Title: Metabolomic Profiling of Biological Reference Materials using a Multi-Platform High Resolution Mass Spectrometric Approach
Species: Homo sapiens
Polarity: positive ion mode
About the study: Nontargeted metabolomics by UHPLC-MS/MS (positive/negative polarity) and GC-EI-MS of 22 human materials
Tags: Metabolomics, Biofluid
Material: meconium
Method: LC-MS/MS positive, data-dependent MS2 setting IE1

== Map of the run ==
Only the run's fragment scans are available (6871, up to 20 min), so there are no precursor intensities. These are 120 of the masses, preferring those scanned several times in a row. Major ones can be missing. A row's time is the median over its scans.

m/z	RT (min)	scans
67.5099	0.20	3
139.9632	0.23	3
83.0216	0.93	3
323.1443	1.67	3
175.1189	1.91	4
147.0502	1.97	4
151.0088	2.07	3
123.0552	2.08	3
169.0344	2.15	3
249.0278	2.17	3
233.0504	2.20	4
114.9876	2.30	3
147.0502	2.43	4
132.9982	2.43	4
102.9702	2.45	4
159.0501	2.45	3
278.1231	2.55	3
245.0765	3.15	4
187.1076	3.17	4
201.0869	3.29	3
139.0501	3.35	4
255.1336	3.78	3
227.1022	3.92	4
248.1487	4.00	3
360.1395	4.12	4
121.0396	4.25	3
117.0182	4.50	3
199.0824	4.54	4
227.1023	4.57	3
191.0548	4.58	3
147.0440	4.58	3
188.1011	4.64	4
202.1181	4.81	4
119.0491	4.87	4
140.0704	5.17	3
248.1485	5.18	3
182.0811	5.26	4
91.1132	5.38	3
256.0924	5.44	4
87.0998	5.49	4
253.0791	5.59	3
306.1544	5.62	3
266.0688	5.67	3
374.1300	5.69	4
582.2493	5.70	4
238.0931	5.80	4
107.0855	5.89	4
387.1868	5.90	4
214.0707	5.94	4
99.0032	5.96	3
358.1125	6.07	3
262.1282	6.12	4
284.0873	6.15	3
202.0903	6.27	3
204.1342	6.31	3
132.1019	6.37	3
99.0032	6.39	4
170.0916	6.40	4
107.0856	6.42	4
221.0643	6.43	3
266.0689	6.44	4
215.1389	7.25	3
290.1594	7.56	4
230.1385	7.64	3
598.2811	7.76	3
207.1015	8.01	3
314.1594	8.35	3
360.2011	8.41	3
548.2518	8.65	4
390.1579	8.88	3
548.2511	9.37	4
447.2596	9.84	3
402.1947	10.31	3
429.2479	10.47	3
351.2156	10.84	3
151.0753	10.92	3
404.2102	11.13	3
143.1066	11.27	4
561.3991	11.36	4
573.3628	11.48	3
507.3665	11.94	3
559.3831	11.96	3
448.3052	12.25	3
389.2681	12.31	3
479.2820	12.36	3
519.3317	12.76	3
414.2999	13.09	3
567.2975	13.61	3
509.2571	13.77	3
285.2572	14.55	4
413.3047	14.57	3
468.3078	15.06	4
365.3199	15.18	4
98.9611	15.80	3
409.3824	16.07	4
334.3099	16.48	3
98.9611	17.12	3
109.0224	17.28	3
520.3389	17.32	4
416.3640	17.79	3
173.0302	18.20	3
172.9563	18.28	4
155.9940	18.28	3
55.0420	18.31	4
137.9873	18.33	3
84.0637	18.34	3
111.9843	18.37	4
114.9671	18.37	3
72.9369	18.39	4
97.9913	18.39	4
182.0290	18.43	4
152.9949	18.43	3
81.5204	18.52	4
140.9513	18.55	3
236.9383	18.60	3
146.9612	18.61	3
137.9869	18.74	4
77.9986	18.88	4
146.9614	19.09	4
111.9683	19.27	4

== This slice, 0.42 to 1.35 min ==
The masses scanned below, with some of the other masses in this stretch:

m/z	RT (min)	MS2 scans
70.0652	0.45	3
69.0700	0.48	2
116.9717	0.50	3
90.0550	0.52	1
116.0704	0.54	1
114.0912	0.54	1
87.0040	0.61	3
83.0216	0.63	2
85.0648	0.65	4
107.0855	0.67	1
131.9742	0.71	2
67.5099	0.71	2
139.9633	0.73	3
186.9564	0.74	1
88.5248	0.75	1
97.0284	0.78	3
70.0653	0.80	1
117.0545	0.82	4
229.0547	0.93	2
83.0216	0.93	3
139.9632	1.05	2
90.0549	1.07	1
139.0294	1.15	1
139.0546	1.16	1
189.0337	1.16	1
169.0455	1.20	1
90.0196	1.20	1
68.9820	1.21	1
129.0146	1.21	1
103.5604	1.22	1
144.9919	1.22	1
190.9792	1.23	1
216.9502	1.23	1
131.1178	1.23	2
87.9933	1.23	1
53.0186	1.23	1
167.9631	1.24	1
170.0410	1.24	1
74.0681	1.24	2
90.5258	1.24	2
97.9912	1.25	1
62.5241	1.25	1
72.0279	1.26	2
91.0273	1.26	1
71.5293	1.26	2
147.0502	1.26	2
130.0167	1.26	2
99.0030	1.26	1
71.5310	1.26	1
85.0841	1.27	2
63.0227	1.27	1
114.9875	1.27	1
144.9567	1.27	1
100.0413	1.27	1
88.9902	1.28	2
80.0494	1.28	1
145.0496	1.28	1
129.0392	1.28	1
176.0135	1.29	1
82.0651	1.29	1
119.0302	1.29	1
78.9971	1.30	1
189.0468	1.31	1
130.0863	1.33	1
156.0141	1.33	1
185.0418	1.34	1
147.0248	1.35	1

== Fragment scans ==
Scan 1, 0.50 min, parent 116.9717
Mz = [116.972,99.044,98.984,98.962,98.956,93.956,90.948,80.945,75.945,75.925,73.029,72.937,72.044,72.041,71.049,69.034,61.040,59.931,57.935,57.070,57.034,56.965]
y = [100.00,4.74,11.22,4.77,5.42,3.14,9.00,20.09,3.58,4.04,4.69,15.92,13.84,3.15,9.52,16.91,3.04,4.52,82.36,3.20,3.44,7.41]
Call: Likely inorganic or metal-containing ion.

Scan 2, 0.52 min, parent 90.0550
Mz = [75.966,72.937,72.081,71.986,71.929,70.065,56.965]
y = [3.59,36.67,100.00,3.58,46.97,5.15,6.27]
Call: Tentative composition C3H8NO2+. Much of the strong signal is not assigned to this ion.

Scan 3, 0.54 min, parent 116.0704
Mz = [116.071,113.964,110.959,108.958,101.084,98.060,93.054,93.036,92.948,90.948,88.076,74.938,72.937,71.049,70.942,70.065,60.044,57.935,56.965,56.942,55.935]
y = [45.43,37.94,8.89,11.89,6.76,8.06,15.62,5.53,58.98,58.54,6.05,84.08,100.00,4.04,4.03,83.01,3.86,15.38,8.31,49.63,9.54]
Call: Likely Proline, O=C(O)C1CCCN1 (C5H9NO2, [M+H]+). Much of the strong signal is not assigned to this ion.

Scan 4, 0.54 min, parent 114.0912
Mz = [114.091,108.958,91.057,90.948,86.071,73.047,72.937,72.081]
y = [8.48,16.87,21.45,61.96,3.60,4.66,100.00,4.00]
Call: Tentative composition C6H12NO+. Much of the strong signal is not assigned to this ion.

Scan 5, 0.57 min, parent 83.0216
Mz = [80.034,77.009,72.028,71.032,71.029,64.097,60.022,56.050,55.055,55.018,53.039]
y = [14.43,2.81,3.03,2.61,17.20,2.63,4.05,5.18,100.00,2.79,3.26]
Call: Tentative composition CH4N2NaO+. Much of the strong signal is not assigned to this ion.

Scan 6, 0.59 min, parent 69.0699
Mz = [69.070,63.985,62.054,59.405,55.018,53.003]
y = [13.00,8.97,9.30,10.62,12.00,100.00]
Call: Tentative composition C5H9+. A better scan would help confirm this.

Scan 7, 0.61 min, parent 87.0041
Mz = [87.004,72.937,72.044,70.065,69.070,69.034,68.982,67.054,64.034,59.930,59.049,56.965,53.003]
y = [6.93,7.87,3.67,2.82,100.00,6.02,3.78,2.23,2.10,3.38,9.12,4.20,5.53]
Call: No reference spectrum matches. No formula scored well.

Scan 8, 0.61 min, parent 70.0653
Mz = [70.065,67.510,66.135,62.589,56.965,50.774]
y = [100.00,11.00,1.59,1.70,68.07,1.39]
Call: Composition C4H8N+; not identified further. May be an in-source fragment.

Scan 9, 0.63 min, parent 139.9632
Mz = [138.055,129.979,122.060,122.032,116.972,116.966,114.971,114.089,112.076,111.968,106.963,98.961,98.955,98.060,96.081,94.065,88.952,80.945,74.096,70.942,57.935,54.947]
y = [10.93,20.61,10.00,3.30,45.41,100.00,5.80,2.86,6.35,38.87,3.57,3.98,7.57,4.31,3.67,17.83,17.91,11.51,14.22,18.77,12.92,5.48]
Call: Likely inorganic or metal-containing ion.

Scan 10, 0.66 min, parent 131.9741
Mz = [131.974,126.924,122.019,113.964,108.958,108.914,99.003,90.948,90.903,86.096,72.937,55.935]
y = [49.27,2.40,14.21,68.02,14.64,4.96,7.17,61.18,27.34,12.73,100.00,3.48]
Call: Likely inorganic or metal-containing ion.

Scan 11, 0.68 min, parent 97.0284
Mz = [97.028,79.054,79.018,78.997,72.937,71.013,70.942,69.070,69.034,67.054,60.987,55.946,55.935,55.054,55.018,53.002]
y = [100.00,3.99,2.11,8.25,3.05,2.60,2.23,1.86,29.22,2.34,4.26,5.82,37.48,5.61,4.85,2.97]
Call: Tentative composition C5H5O2+.

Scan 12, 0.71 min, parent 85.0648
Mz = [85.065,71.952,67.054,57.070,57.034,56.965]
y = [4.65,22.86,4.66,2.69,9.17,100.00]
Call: Ion C5H9O+, likely [M+H]+ of C5H8O; structure open. Much of the strong signal is not assigned to this ion.

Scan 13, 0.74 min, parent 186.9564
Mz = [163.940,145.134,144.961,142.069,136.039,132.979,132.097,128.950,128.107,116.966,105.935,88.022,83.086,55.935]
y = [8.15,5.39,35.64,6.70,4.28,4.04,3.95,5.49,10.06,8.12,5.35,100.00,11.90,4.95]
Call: Likely inorganic or metal-containing ion.

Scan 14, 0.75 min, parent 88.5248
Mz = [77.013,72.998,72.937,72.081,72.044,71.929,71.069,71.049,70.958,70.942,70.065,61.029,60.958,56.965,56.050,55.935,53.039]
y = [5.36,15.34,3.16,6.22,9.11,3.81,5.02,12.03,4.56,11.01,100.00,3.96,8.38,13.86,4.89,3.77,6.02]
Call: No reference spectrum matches. No formula scored well.

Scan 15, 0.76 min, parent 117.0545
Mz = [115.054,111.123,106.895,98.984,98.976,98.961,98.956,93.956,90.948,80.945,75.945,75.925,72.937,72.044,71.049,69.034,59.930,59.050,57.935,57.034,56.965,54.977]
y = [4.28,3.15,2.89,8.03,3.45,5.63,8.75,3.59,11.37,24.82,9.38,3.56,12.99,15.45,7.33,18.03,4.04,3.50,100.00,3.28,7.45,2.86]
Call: Ion C5H9O3+, likely [M+H]+ of C5H8O3; structure open.

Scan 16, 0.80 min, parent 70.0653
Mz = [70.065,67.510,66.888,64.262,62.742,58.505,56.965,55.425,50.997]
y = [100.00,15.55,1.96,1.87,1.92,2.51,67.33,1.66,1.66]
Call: Composition C4H8N+; not identified further. Another ion of the same compound would help confirm this.

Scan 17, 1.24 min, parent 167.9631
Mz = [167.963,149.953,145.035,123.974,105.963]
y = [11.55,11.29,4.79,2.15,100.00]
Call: Likely inorganic or metal-containing ion.

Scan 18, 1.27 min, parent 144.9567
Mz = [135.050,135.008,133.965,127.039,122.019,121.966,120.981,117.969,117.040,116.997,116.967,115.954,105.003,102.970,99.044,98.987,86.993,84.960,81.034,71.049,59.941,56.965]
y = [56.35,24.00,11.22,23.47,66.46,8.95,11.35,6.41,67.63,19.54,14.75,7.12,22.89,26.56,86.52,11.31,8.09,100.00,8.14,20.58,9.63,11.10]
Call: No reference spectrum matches. No formula scored well.

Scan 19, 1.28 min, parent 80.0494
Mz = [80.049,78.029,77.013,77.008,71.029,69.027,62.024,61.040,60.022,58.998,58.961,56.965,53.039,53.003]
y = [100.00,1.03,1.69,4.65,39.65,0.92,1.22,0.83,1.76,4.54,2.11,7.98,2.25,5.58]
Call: Tentative composition C5H6N+. This spectrum alone may not be enough to confirm it.

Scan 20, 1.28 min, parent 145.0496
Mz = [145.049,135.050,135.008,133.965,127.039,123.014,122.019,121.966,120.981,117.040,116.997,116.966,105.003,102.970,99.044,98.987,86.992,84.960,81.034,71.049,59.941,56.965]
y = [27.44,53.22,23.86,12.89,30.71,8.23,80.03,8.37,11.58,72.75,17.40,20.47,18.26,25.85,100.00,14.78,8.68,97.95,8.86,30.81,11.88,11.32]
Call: Composition C6H9O4+; not identified further. Much of the strong signal is not assigned to this ion.

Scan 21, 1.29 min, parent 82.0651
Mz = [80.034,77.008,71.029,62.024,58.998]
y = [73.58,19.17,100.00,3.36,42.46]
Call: Composition C5H8N+; not identified further. Another ion of the same compound would help confirm this. Much of the strong signal is not assigned to this ion.

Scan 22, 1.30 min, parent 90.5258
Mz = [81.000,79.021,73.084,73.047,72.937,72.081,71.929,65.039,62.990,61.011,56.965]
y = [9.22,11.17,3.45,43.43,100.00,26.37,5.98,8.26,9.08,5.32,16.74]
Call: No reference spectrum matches. No formula scored well.

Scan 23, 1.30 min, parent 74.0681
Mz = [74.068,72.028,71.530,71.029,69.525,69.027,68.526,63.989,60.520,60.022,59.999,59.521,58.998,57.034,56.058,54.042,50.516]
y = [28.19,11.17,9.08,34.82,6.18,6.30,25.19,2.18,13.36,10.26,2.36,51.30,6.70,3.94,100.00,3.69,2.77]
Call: Composition C4H9O+; not identified further. What was isolated is the M+1 isotope of that ion.

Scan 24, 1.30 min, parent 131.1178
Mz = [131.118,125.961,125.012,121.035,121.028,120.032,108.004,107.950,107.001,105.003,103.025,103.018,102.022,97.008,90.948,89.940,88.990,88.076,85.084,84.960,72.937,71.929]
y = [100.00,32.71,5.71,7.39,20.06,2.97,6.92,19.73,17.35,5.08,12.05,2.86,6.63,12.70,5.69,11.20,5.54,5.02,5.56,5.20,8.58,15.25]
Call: Tentative composition C6H15N2O+. Much of the strong signal is not assigned to this ion.

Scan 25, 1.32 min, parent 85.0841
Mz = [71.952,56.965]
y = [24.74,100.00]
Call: Tentative composition C5H10N+. What was isolated is the M+1 isotope of that ion.

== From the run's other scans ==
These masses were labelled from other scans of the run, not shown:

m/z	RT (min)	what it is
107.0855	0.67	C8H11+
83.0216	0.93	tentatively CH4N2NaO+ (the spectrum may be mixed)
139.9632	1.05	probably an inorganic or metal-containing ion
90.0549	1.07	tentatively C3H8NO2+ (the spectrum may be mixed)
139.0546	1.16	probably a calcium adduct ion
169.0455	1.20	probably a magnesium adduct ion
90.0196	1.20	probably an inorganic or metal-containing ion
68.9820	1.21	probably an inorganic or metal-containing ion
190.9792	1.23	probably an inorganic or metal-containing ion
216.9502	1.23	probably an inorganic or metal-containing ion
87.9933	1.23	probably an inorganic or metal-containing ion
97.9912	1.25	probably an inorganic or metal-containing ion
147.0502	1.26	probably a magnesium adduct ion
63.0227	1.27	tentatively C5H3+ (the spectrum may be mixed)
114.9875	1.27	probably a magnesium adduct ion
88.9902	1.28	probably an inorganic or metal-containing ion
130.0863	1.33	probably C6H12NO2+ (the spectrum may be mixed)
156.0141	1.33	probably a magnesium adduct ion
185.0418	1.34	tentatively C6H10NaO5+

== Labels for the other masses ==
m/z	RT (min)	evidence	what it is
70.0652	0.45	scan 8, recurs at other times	probably C4H8N+ (perhaps background, or a peak's tail)
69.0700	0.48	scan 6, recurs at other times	tentatively C5H9+ (perhaps background, or a peak's tail)
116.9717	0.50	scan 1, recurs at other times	probably an inorganic or metal-containing ion (perhaps background, or a peak's tail)
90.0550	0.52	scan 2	tentatively C3H8NO2+ (the spectrum may be mixed)
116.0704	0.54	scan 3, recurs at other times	likely Proline, C5H9NO2 [M+H]+ (the spectrum may be mixed) (perhaps background, or a peak's tail)
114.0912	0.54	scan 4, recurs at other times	tentatively C6H12NO+ (the spectrum may be mixed) (perhaps background, or a peak's tail)
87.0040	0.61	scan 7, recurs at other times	not assigned (perhaps background, or a peak's tail)
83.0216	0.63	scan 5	tentatively CH4N2NaO+ (the spectrum may be mixed)
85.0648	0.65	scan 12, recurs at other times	probably C5H8O [M+H]+ (the spectrum may be mixed) (perhaps background, or a peak's tail)
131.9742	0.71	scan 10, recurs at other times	probably an inorganic or metal-containing ion (perhaps background, or a peak's tail)
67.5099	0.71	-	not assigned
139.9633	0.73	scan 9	probably an inorganic or metal-containing ion
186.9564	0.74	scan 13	probably an inorganic or metal-containing ion
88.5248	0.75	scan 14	not assigned
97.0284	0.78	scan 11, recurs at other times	tentatively C5H5O2+ (perhaps background, or a peak's tail)
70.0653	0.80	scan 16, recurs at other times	probably C4H8N+ (perhaps background, or a peak's tail)
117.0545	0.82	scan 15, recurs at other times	probably C5H8O3 [M+H]+ (perhaps background, or a peak's tail)
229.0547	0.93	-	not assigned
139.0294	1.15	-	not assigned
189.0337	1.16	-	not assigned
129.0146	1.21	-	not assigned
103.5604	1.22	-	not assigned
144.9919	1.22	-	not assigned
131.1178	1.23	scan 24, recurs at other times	tentatively C6H15N2O+ (the spectrum may be mixed) (perhaps background, or a peak's tail)
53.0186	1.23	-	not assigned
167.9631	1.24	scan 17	probably an inorganic or metal-containing ion
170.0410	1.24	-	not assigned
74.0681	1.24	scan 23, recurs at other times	perhaps an isotope peak of C4H9O+ (perhaps background, or a peak's tail)
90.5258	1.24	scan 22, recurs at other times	not assigned (perhaps background, or a peak's tail)
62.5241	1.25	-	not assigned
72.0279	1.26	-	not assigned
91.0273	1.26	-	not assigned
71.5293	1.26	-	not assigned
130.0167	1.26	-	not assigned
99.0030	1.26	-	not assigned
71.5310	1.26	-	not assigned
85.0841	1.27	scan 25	perhaps an isotope peak of C5H10N+
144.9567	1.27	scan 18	not assigned
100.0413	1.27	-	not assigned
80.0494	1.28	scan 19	tentatively C5H6N+
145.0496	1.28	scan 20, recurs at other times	probably C6H9O4+ (the spectrum may be mixed) (perhaps background, or a peak's tail)
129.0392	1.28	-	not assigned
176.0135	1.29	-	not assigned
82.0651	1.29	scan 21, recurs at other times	probably C5H8N+ (the spectrum may be mixed) (perhaps background, or a peak's tail)
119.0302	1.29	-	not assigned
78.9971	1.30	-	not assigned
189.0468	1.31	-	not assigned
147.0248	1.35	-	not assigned